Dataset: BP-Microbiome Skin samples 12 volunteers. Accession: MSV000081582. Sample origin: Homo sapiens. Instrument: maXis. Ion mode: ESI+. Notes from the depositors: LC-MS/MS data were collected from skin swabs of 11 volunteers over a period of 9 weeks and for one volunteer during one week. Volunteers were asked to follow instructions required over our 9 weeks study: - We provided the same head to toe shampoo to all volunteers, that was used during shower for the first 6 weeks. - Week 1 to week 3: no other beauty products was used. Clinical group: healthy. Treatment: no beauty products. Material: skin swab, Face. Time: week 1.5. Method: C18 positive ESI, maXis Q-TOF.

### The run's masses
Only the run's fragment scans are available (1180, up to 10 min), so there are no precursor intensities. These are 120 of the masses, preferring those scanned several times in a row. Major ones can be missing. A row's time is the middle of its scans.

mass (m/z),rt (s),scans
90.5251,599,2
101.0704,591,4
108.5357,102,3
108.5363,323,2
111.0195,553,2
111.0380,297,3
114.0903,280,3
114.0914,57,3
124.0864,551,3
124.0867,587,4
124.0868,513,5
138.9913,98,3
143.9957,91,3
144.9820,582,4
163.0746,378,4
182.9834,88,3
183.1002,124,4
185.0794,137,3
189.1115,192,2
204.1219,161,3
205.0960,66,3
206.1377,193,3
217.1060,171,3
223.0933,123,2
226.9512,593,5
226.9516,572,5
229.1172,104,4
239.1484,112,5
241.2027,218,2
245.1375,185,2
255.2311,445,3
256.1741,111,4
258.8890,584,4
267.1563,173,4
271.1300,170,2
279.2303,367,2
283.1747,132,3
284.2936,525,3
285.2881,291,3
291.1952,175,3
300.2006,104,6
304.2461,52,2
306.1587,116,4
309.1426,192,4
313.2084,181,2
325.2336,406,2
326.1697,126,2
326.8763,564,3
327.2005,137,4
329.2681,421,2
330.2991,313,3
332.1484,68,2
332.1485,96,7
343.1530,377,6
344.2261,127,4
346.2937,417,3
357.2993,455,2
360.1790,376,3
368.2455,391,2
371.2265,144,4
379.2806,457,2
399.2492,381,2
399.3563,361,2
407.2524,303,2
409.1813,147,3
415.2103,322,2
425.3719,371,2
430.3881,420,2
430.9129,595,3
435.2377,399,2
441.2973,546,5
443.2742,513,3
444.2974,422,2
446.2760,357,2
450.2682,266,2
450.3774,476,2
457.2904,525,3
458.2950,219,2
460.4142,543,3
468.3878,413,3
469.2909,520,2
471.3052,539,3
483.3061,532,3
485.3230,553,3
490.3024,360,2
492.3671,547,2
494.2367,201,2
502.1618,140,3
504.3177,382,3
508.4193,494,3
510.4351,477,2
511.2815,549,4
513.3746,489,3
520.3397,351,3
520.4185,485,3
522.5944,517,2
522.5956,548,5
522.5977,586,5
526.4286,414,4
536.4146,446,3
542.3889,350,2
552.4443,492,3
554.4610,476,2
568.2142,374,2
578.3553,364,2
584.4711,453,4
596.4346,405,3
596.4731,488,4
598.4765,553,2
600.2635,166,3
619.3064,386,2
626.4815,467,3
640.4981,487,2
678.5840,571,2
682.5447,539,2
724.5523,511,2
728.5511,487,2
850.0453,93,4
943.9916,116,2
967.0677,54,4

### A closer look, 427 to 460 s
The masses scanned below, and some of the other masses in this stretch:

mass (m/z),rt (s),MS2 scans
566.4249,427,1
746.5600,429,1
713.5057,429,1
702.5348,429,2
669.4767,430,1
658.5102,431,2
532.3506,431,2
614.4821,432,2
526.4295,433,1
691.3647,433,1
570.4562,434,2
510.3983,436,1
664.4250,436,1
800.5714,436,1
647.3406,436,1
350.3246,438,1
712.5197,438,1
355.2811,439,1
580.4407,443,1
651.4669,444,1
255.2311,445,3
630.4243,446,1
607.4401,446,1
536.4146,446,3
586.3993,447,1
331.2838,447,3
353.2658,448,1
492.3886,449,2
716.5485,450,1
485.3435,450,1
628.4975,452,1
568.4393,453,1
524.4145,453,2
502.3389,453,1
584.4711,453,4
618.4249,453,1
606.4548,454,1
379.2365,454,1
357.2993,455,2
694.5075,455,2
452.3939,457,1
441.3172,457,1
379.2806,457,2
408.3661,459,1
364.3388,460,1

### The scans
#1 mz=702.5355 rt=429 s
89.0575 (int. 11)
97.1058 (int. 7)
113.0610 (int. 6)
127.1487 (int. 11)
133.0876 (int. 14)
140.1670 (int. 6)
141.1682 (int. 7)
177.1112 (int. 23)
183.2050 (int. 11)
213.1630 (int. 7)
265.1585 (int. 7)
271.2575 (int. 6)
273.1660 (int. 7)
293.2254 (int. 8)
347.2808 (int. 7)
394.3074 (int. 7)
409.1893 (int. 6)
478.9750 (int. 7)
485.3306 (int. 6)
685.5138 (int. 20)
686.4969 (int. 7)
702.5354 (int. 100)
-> Tentative composition C35H76NO12+.

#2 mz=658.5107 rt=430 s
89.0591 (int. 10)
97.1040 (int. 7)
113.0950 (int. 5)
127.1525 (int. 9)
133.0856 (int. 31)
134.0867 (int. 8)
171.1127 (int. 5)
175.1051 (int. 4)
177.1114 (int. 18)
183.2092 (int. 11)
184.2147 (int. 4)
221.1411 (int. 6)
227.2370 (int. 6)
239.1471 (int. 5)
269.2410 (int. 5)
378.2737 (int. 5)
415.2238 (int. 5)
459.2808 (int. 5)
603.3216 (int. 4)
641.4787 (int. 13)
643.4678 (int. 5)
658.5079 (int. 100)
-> Tentatively C13-Alcohol-10-ethoxylate, CCCCCCCCCCCCCOCCOCCOCCOCCOCCOCCOCCOCCOCCOCCO or a related isomer (C33H68O11, [M+NH4]+). (p = 0.68). Likely class: Organooxygen compounds.
Assigned peaks:
89.0591: C4H9O2+
113.0950: C7H13O+
133.0856: C6H13O3+
177.1114: C8H17O4+
183.2092: C13H27+
227.2370: C15H31O+
239.1471: C10H23O6+
459.2808: C20H43O11+
641.4787: C33H69O11+ (loss of NH3)
658.5079: C33H72NO11+ precursor

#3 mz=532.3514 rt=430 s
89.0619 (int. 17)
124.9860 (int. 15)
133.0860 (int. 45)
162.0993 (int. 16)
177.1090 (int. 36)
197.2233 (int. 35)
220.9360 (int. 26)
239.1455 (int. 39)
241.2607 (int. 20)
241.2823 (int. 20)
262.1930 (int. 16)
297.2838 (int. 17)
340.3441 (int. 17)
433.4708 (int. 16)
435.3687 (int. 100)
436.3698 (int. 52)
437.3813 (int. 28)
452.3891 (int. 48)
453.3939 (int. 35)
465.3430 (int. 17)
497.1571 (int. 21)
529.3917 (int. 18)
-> Tentative composition C24H54NO9S+. A better scan would help confirm this.

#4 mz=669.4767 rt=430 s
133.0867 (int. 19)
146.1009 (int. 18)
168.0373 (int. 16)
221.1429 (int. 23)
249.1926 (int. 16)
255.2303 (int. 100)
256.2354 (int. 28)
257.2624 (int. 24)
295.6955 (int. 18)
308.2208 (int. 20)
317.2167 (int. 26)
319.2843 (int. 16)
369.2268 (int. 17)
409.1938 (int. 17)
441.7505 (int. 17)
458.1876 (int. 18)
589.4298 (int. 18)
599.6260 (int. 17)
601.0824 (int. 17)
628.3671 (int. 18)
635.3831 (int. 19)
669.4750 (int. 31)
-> Tentative composition C34H69O12+. Another ion of the same compound would help confirm this. Some main peaks are unassigned, so the spectrum may be mixed.

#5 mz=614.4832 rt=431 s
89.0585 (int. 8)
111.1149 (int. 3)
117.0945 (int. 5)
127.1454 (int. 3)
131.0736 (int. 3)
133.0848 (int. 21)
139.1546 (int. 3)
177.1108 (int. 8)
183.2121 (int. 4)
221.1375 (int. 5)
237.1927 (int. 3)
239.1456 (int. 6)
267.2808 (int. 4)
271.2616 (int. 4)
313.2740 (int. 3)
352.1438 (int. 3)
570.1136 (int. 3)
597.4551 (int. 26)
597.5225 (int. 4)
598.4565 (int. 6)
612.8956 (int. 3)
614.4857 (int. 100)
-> Ion C31H68NO10+, likely [M+NH4]+ of C31H64O10; structure open. (p = 0.82). Likely class: Organooxygen compounds.
Assigned peaks:
89.0585: C4H9O2+
133.0848: C6H13O3+
177.1108: C8H17O4+
183.2121: C13H27+
221.1375: C10H21O5+
271.2616: C17H35O2+
313.2740: C19H37O3+
597.4551: C31H65O10+ (loss of NH3)
614.4857: C31H68NO10+ precursor
Possible structures for C31H64O10 [M+NH4]+ (probability):
CCCCCCCCCCCCCOCCOCCOCCOCCOCCOCCOCCOCCOCCO: 0.46
CC(C)CCCCCCCCCCOCCOCCOCCOCCOCCOCCOCCOCCOCCO: 0.05
none of these: 0.49

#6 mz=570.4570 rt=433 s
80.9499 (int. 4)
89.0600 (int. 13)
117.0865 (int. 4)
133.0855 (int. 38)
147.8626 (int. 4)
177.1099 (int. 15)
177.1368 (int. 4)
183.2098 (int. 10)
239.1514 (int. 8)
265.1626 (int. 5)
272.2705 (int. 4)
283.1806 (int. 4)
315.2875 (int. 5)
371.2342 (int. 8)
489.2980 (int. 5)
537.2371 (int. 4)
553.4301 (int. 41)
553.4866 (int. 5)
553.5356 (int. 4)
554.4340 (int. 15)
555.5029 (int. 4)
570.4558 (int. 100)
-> Ion formula C29H64NO9+; adduct and structure open. (p = 0.95). Likely class: Organooxygen compounds. A better scan would help confirm this.
Assigned peaks:
89.0600: C4H9O2+
133.0855: C6H13O3+
183.2098: C13H27+
265.1626: C12H25O6+
553.4301: C29H61O9+ (loss of NH3)
570.4558: C29H64NO9+ precursor

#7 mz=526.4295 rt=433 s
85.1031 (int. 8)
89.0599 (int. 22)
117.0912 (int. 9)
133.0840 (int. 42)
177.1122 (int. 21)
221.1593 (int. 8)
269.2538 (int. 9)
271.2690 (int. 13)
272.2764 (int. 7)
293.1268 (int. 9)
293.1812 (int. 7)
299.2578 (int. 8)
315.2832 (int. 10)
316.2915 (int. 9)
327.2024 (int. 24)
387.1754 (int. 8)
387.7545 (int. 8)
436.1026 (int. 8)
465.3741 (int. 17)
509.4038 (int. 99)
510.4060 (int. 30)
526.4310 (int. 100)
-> Ion C27H60NO8+, likely [M+NH4]+ of C27H56O8; structure open. (p = 0.85). Likely class: Organooxygen compounds. A better scan would help confirm this.
Assigned peaks:
117.0912: C6H13O2+
327.2024: C14H31O8+
465.3741: C25H53O7+ (loss of C2H7NO)
509.4038: C27H57O8+ (loss of NH3)
526.4310: C27H60NO8+ precursor
Possible structures for C27H56O8 [M+NH4]+ (probability):
CCCCCCCCCCCCCOCCOCCOCCOCCOCCOCCOCCO: 0.18
CC(C)CCCCCCCCCCOCCOCCOCCOCCOCCOCCOCCO: 0.13
none of these: 0.69

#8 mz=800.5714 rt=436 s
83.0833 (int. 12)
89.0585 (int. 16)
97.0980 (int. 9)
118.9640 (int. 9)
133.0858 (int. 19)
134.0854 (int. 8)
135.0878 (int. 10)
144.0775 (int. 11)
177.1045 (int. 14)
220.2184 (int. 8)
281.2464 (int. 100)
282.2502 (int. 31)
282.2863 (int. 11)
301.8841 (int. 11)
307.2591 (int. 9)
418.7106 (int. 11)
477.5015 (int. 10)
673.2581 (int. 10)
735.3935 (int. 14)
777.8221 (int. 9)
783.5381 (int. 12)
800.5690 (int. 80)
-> Low-mass fragments fit 89.0585 C4H9O2+. Commonly read as 89.0585 (polyethylene glycol unit), though other structures fit. No formula scored well. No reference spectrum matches.

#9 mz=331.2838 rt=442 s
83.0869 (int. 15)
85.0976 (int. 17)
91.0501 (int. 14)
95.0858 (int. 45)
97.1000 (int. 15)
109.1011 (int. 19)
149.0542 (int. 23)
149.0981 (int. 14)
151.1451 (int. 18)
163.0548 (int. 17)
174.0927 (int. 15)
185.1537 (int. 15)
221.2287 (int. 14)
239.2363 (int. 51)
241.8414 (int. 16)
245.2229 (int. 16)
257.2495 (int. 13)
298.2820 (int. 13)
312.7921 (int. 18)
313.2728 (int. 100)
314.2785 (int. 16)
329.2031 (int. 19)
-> Ion formula C19H39O4+; adduct and structure open. Some main peaks are unassigned, so the spectrum may be mixed.

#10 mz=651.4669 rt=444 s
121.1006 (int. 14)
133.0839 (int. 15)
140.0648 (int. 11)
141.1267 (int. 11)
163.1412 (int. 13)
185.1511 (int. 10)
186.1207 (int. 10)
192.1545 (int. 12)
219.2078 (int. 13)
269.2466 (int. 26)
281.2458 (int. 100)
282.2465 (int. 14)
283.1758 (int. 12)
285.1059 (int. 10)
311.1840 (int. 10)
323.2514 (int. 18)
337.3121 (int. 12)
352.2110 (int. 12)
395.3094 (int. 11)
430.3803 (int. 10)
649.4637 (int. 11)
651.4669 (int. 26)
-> No formula scored well. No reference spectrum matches.

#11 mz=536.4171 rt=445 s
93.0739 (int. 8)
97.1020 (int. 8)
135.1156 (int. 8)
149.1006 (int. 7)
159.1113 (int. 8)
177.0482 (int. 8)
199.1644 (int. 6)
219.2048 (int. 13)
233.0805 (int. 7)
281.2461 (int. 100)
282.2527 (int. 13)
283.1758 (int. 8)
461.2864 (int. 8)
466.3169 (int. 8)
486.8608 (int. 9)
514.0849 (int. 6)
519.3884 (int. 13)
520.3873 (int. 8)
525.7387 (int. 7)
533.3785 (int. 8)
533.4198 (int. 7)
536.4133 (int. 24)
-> Mass differences fit NH3 to 519.3884. Low-mass fragments fit 97.1020 C7H13+. No formula scored well. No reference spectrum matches.

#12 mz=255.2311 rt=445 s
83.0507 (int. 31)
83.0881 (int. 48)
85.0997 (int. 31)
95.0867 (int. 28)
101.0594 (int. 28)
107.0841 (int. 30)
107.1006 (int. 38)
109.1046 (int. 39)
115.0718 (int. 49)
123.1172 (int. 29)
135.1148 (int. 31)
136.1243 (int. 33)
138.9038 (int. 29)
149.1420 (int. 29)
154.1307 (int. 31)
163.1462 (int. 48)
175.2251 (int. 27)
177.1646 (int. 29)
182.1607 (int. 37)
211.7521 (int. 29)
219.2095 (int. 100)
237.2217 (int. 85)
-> Ion formula C16H31O2+; adduct and structure open. Some main peaks are unassigned, so the spectrum may be mixed.

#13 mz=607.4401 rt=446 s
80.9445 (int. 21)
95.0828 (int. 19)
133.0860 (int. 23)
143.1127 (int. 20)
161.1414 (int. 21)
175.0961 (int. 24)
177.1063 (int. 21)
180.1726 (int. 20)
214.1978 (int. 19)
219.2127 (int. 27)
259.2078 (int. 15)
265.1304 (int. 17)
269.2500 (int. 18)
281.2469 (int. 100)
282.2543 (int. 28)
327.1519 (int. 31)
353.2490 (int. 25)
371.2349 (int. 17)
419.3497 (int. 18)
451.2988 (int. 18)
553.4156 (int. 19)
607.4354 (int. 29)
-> No formula scored well. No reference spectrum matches.

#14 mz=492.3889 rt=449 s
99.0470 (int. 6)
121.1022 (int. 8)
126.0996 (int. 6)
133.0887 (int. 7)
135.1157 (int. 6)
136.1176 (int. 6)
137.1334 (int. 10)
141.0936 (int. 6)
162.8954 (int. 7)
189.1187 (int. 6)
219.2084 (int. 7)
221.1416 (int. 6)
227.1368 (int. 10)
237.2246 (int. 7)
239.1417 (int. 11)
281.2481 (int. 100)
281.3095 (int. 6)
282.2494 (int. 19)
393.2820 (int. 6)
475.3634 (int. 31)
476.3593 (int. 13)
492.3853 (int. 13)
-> Mass differences fit NH3 to 475.3634. Low-mass fragments fit 137.1334 C10H17+, 121.1022 C9H13+. No formula scored well. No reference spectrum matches.

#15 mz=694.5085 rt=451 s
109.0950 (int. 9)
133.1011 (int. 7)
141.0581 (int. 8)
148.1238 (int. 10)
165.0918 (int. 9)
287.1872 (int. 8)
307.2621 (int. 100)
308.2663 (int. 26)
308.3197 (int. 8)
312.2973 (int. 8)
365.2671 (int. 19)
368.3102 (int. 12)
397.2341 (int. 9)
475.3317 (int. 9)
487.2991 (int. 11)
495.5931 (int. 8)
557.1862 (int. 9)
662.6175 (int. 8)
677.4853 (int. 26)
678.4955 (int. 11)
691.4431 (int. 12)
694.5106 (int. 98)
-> Tentative composition C34H73NNaO11+. Another ion of the same compound would help confirm this. (p = 0.72).
Assigned peaks:
133.1011: C10H13+
165.0918: C10H13O2+
368.3102: C20H43NNaO3+
677.4853: C34H70NaO11+ (loss of NH3)
694.5106: C34H73NNaO11+ precursor

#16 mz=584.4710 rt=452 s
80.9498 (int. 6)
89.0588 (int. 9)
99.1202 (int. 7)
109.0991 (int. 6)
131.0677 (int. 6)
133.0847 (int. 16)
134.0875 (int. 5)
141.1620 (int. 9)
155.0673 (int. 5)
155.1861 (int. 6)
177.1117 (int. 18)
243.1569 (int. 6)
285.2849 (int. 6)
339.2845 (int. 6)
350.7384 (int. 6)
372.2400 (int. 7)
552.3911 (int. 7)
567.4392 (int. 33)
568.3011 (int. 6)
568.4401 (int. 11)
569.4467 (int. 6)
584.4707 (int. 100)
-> Tentative composition C30H66NO9+.

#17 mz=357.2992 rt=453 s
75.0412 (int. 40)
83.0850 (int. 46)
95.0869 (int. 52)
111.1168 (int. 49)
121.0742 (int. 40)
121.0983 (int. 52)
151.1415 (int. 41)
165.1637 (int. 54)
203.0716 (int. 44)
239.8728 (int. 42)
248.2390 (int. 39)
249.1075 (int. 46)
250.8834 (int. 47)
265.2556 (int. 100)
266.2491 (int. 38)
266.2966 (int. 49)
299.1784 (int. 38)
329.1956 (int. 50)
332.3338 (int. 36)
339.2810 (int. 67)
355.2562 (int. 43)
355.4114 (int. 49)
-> Tentative composition C21H41O4+. Some main peaks are unassigned, so the spectrum may be mixed.

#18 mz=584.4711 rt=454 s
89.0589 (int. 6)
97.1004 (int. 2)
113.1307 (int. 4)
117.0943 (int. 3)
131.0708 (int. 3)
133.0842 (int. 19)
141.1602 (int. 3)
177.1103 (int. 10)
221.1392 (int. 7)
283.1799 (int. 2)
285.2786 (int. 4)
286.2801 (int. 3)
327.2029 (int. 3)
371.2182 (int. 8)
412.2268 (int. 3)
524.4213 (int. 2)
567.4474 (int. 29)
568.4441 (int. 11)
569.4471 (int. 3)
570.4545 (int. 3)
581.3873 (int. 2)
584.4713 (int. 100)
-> Tentative composition C30H66NO9+. (p = 0.75).
Assigned peaks:
89.0589: C4H9O2+
97.1004: C7H13+
131.0708: C6H11O3+
177.1103: C8H17O4+
221.1392: C10H21O5+
285.2786: C18H37O2+
327.2029: C14H31O8+
567.4474: C30H63O9+ (loss of NH3)
568.4441: C29H62NO9+ (loss of CH4)
584.4713: C30H66NO9+ precursor

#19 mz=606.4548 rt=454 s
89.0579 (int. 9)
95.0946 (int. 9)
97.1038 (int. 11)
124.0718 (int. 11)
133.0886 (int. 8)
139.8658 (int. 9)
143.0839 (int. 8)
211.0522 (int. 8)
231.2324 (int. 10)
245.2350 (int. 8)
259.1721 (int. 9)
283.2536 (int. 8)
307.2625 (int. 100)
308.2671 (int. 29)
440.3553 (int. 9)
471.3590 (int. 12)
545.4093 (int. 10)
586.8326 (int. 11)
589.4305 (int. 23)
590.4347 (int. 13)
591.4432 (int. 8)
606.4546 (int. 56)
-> Tentative composition C30H65NNaO9+. Another ion of the same compound would help confirm this. (p = 0.70).
Assigned peaks:
231.2324: C14H31O2+
589.4305: C30H62NaO9+ (loss of NH3)
606.4546: C30H65NNaO9+ precursor

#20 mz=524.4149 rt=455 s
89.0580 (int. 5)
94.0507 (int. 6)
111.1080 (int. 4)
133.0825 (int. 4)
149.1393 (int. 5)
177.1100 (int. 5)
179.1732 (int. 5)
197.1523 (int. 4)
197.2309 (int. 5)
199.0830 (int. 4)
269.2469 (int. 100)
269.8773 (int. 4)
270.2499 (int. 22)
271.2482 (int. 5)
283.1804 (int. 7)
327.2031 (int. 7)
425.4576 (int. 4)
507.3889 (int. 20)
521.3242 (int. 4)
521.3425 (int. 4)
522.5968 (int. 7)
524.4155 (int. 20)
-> Mass differences fit NH3 to 507.3889. No formula scored well. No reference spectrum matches.

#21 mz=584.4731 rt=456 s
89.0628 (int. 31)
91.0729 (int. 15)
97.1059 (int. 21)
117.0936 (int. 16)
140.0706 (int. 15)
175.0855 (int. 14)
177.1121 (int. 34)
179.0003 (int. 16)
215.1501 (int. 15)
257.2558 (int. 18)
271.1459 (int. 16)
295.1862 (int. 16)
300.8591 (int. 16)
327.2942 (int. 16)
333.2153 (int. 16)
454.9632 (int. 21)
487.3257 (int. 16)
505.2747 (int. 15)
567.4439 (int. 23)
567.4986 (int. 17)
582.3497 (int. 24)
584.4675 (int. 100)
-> Tentative composition C30H66NO9+. A better scan would help confirm this. Some main peaks are unassigned, so the spectrum may be mixed.

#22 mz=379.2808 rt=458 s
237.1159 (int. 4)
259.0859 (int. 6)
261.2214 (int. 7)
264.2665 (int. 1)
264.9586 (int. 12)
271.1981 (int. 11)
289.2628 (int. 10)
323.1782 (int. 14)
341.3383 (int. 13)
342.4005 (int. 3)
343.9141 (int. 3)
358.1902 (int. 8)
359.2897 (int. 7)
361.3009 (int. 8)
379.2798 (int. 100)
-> Ion formula C21H40NaO4+; adduct and structure open. Another ion of the same compound would help confirm this.

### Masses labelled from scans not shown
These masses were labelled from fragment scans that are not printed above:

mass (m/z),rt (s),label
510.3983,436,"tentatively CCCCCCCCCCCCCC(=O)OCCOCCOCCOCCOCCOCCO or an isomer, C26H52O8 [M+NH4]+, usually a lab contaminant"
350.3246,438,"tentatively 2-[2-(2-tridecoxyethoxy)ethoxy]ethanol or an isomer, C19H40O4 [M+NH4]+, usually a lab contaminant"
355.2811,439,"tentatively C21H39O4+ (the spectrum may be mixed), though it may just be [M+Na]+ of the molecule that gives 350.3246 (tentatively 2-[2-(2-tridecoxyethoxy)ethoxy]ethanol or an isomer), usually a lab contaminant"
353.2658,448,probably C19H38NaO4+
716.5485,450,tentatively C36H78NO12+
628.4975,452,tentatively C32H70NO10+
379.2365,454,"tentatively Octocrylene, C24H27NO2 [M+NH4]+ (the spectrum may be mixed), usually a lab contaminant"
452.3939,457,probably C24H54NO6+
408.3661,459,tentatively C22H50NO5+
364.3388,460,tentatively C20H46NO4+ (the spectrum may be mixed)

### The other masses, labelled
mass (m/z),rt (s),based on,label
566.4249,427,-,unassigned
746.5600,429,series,"probably an ethoxylated polymer, one of a series with steps of C2H4O"
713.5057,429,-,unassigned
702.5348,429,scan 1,"tentatively C35H76NO12+, in a PEG-type series, so probably a contaminant"
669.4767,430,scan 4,tentatively C34H69O12+ (the spectrum may be mixed)
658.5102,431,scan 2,"tentatively C13-Alcohol-10-ethoxylate or an isomer, C33H68O11 [M+NH4]+, usually a lab contaminant"
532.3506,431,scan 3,"tentatively C24H54NO9S+, in a PEG-type series, so probably a contaminant"
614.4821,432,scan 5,"probably C31H64O10 [M+NH4]+, in a PEG-type series, so probably a contaminant"
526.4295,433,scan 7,"probably C27H56O8 [M+NH4]+, in a PEG-type series, so probably a contaminant"
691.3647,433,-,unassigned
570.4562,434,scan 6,"probably C29H64NO9+, in a PEG-type series, so probably a contaminant"
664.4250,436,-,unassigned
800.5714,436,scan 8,unassigned
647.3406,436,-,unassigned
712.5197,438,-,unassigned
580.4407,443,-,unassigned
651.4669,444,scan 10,unassigned
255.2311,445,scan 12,probably C16H31O2+ (the spectrum may be mixed)
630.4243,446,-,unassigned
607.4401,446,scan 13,unassigned
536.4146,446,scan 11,unassigned
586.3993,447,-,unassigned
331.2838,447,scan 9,probably C19H39O4+ (the spectrum may be mixed)
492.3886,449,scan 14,unassigned
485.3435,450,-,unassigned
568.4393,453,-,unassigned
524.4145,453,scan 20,unassigned
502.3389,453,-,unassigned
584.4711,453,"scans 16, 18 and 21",tentatively C30H66NO9+
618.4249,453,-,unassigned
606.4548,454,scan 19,tentatively C30H65NNaO9+
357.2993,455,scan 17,tentatively C21H41O4+ (the spectrum may be mixed)
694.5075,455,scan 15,tentatively C34H73NNaO11+
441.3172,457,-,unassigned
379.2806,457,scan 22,probably C21H40NaO4+